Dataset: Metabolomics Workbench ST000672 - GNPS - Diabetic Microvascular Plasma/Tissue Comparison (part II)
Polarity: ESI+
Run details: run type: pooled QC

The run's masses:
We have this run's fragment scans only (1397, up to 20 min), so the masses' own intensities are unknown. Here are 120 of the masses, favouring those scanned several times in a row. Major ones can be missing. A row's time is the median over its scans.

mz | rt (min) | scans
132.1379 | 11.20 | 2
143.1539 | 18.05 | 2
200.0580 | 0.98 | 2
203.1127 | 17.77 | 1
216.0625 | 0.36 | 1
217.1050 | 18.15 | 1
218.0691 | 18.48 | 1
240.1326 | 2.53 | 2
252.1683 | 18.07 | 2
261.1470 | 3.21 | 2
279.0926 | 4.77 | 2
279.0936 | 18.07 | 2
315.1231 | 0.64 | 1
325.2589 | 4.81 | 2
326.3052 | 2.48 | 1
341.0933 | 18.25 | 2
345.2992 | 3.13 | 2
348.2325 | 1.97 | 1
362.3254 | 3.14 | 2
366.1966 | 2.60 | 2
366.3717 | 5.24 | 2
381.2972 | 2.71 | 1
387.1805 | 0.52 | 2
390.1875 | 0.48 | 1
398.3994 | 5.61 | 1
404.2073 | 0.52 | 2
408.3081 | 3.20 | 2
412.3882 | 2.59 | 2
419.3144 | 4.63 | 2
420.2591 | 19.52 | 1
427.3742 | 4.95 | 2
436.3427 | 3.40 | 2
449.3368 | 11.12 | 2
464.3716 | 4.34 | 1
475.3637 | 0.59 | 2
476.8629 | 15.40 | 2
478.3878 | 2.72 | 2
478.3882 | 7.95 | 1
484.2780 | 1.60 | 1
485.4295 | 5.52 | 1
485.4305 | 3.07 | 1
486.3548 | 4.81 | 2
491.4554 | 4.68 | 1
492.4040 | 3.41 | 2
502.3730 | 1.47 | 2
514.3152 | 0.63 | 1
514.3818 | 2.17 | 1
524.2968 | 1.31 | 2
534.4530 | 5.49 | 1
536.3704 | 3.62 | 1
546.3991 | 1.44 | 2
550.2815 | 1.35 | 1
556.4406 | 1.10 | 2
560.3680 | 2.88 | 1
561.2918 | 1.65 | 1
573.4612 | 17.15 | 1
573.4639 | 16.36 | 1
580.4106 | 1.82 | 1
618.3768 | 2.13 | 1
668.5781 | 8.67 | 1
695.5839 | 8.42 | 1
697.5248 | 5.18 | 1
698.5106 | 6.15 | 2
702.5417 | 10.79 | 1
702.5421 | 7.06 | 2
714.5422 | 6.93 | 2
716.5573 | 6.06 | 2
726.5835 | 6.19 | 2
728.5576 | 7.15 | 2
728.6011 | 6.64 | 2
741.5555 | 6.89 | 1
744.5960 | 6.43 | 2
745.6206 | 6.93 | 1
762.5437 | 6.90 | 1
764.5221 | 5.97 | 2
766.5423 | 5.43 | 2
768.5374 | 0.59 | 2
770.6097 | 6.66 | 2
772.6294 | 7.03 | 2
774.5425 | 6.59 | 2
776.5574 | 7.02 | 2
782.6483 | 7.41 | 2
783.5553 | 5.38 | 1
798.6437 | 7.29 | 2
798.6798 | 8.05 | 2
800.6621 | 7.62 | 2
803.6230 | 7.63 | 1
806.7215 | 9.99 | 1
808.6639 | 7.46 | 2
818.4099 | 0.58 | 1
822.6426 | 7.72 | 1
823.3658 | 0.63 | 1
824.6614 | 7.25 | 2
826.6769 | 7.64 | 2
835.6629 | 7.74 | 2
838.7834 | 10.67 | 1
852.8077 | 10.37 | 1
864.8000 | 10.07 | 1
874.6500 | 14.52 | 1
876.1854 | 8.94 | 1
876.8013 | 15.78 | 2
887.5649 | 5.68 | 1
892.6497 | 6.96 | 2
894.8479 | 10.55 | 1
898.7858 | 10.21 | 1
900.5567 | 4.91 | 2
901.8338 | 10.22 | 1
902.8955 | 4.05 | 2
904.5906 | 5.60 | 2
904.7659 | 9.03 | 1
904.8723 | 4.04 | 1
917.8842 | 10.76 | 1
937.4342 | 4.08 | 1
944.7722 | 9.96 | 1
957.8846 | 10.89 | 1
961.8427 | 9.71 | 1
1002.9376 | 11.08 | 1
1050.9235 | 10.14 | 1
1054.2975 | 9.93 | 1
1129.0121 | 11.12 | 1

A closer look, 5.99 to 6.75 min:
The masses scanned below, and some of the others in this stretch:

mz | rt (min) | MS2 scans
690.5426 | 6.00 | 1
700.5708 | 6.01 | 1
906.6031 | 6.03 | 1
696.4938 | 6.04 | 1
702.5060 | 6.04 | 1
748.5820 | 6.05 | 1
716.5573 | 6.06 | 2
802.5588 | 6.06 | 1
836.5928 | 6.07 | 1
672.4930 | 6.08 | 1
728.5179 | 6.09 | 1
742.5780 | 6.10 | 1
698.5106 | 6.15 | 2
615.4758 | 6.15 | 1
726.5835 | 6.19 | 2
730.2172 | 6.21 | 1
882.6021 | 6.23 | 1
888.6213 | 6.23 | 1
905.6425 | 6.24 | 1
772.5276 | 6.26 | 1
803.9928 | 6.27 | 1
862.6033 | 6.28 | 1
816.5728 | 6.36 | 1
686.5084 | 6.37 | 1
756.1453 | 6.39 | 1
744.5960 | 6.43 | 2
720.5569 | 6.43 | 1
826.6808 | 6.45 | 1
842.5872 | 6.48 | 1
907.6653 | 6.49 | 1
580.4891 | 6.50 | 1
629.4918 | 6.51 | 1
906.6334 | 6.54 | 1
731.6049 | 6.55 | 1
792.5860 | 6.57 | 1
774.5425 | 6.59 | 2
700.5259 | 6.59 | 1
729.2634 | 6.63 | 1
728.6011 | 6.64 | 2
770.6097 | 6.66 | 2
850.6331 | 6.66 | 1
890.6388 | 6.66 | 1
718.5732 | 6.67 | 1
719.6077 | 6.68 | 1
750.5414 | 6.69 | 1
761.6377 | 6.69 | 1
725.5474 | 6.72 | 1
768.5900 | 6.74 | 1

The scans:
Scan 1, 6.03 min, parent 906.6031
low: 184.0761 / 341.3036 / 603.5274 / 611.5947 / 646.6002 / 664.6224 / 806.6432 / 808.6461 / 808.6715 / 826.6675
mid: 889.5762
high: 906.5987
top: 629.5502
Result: phosphatidylinositol; PI 38:3; C47H85O13P; [M+NH4]+.

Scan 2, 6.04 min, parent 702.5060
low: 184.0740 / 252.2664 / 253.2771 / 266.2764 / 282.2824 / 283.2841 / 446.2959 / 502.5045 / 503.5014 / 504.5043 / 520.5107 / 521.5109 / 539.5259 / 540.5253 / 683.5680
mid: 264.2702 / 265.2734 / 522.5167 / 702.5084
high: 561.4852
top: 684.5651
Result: phosphatidylethanolamine; PE 33:2; C38H72NO8P; [M+H]+.

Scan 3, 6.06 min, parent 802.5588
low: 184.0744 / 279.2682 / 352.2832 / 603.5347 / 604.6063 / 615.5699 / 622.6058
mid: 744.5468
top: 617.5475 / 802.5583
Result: PS 37:2, C43H80NO10P, [M+H]+; phosphatidylserine by its class-specific fragments. Only the total of carbons and double bonds is known.

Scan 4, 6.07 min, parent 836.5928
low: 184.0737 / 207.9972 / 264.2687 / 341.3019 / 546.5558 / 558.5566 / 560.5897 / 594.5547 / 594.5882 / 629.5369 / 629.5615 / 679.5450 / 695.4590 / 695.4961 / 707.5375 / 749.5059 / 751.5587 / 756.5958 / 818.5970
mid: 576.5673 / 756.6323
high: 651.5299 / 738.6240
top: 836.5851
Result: [M+H]+ of SHexCer 38:1;O2, C44H85NO11S.

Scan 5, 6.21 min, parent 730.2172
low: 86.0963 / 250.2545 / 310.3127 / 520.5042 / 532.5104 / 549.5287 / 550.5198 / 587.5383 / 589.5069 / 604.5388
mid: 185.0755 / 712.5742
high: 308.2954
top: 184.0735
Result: Formula candidates: C31H40NO19+ 0.28.

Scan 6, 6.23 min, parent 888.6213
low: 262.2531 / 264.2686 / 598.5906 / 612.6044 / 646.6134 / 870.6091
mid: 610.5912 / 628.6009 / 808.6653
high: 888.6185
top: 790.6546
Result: A weak lead: SHexCer 42:3;O2, C48H89NO11S, [M+H]+.

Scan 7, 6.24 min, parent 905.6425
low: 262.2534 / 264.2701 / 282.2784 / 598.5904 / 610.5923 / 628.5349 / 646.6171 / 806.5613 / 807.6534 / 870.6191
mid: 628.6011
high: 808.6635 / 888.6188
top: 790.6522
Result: Elutes with scan 6, and the two masses fit one molecule, C48H89NO11S, as [M+H]+ there and [M+NH4]+ here. Losses from the precursor: NH3 to 888.6188. A weak lead: SHexCer 42:3;O2, C48H89NO11S, [M+NH4]+.

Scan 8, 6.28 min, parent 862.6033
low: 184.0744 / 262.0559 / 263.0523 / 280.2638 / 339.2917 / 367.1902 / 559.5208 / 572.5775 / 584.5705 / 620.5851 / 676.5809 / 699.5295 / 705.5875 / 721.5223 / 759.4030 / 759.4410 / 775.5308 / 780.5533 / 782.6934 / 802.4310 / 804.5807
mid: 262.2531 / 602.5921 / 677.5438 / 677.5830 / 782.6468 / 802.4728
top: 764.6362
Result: [M+H]+ of SHexCer 40:2;O2, C46H87NO11S.

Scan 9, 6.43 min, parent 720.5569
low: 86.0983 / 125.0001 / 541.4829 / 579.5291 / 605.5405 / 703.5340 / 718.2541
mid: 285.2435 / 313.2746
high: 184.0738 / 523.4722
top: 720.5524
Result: MGDG 14:0_16:0, C39H74O10, [M+NH4]+; monogalactosyldiacylglycerol by its class-specific fragments.

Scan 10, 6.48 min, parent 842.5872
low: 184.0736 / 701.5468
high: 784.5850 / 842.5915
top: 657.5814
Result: [M+H]+ of PS 40:3, C46H84NO10P.

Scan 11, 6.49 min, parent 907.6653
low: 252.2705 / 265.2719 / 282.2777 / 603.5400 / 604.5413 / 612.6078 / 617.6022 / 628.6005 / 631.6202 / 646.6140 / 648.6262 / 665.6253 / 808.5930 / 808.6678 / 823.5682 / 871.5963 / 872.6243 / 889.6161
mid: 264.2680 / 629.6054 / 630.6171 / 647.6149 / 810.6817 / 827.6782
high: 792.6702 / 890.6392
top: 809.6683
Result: C48H95N2O11S+; most likely C48H91NO11S as [M+NH4]+. No structure assigned. Likely class: Sphingolipids.

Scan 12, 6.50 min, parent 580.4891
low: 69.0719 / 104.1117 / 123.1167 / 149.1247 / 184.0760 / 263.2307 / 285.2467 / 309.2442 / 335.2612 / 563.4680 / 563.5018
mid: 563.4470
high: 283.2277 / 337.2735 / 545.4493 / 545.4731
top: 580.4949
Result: C35H66NO5+; most likely C35H62O5 as [M+NH4]+. No structure assigned. Likely class: Glycerolipids.

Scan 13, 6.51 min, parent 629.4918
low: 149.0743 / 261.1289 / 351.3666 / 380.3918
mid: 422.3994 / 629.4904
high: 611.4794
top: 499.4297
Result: C35H69N2O5S+; most likely C35H68N2O5S as [M+H]+. No structure assigned.
Candidates for C35H68N2O5S [M+H]+, with the chance of each:
CCCCCCCCCCCCCCCCCCCCCCCC(=O)SCCNC(=O)CCNC(=O)C(O)C(C)(C)CO (in silico): 0.11
none of these: 0.89

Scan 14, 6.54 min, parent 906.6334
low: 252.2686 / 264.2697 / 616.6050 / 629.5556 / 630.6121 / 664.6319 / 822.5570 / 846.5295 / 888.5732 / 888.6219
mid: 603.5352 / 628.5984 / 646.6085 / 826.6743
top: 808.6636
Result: C48H92NO12S+; most likely C48H91NO12S as [M+H]+. No structure assigned. Likely class: Sphingolipids.

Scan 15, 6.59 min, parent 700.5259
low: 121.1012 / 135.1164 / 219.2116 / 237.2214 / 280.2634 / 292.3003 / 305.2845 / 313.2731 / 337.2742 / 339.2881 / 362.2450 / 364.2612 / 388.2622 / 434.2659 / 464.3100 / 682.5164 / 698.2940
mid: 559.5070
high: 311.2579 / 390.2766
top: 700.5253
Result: C39H75NO7P+; most likely C39H74NO7P as [M+H]+. No structure assigned. Likely class: Glycerophospholipids.

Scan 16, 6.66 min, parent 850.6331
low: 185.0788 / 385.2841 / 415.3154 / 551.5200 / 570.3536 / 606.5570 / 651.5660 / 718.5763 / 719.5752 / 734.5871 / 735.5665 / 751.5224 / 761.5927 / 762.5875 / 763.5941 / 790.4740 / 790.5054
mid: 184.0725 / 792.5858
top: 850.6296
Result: The ion is best explained as C49H89NO8P+.

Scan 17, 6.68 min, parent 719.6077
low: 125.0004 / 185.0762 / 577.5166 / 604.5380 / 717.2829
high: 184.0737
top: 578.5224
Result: SM 35:0;O2, C40H83N2O6P, [M+H]+; sphingomyelin by its class-specific fragments. Only the total of carbons and double bonds is known.

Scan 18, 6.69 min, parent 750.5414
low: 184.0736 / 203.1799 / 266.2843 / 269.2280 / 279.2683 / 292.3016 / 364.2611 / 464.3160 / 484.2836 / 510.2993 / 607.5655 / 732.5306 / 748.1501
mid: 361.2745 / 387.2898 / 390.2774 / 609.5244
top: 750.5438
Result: Composition C43H77NO7P+; not identified further. Likely class: Glycerophospholipids.

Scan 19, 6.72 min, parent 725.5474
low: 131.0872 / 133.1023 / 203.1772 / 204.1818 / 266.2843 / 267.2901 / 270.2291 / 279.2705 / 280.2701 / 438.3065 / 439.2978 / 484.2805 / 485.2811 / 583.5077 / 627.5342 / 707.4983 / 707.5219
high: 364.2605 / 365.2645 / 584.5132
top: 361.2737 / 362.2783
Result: Tentative composition C42H78O7P+. This ion alone may not settle the call.

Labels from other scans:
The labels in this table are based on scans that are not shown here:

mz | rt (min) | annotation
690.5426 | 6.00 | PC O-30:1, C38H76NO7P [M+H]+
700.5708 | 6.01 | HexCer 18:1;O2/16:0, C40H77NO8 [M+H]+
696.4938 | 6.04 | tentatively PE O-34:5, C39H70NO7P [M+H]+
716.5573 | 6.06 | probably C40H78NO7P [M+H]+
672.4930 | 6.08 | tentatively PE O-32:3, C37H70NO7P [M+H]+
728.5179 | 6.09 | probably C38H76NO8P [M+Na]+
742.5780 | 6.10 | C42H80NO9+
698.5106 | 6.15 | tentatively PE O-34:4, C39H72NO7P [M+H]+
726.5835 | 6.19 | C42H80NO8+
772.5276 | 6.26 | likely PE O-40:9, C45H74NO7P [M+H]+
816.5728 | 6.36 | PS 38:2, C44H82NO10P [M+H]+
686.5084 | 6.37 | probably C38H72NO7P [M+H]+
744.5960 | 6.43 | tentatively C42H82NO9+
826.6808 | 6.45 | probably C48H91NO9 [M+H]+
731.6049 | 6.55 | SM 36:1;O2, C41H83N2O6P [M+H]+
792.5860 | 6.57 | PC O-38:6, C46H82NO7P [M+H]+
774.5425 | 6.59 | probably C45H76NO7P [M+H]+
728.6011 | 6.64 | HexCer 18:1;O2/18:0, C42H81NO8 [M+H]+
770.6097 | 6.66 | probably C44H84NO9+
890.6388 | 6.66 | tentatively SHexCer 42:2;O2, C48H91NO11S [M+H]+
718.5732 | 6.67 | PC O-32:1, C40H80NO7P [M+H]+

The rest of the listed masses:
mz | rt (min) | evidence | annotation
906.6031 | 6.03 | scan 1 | PI 38:3, C47H85O13P [M+NH4]+
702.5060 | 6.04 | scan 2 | PE 33:2, C38H72NO8P [M+H]+
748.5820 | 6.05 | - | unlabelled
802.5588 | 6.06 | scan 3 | PS 37:2, C43H80NO10P [M+H]+
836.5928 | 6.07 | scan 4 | SHexCer 38:1;O2, C44H85NO11S [M+H]+
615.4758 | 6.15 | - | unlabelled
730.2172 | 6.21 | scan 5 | unlabelled
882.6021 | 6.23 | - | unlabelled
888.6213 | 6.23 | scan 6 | tentatively SHexCer 42:3;O2, C48H89NO11S [M+H]+
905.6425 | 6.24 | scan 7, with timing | probably [M+NH4]+ of the molecule that gives 888.6213 (tentatively SHexCer 42:3;O2)
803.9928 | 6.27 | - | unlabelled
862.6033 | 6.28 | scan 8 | SHexCer 40:2;O2, C46H87NO11S [M+H]+
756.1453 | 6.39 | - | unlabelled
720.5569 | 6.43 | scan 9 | MGDG 14:0_16:0, C39H74O10 [M+NH4]+
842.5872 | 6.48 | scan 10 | PS 40:3, C46H84NO10P [M+H]+
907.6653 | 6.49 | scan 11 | probably C48H91NO11S [M+NH4]+
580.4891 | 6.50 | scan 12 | probably C35H62O5 [M+NH4]+
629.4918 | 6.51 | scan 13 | probably C35H68N2O5S [M+H]+
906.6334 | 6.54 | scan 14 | probably C48H91NO12S [M+H]+
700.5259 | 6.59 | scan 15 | probably C39H74NO7P [M+H]+
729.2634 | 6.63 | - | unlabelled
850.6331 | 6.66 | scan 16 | C49H89NO8P+
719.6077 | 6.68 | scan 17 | SM 35:0;O2, C40H83N2O6P [M+H]+
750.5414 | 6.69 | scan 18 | C43H77NO7P+
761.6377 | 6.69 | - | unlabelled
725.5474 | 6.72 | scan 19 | tentatively C42H78O7P+
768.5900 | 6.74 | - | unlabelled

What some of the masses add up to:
- At 6.23 min, 2 masses probably come from one molecule, tentatively SHexCer 42:3;O2 (C48H89NO11S): 888.6213 [M+H]+ and 905.6425 [M+NH4]+.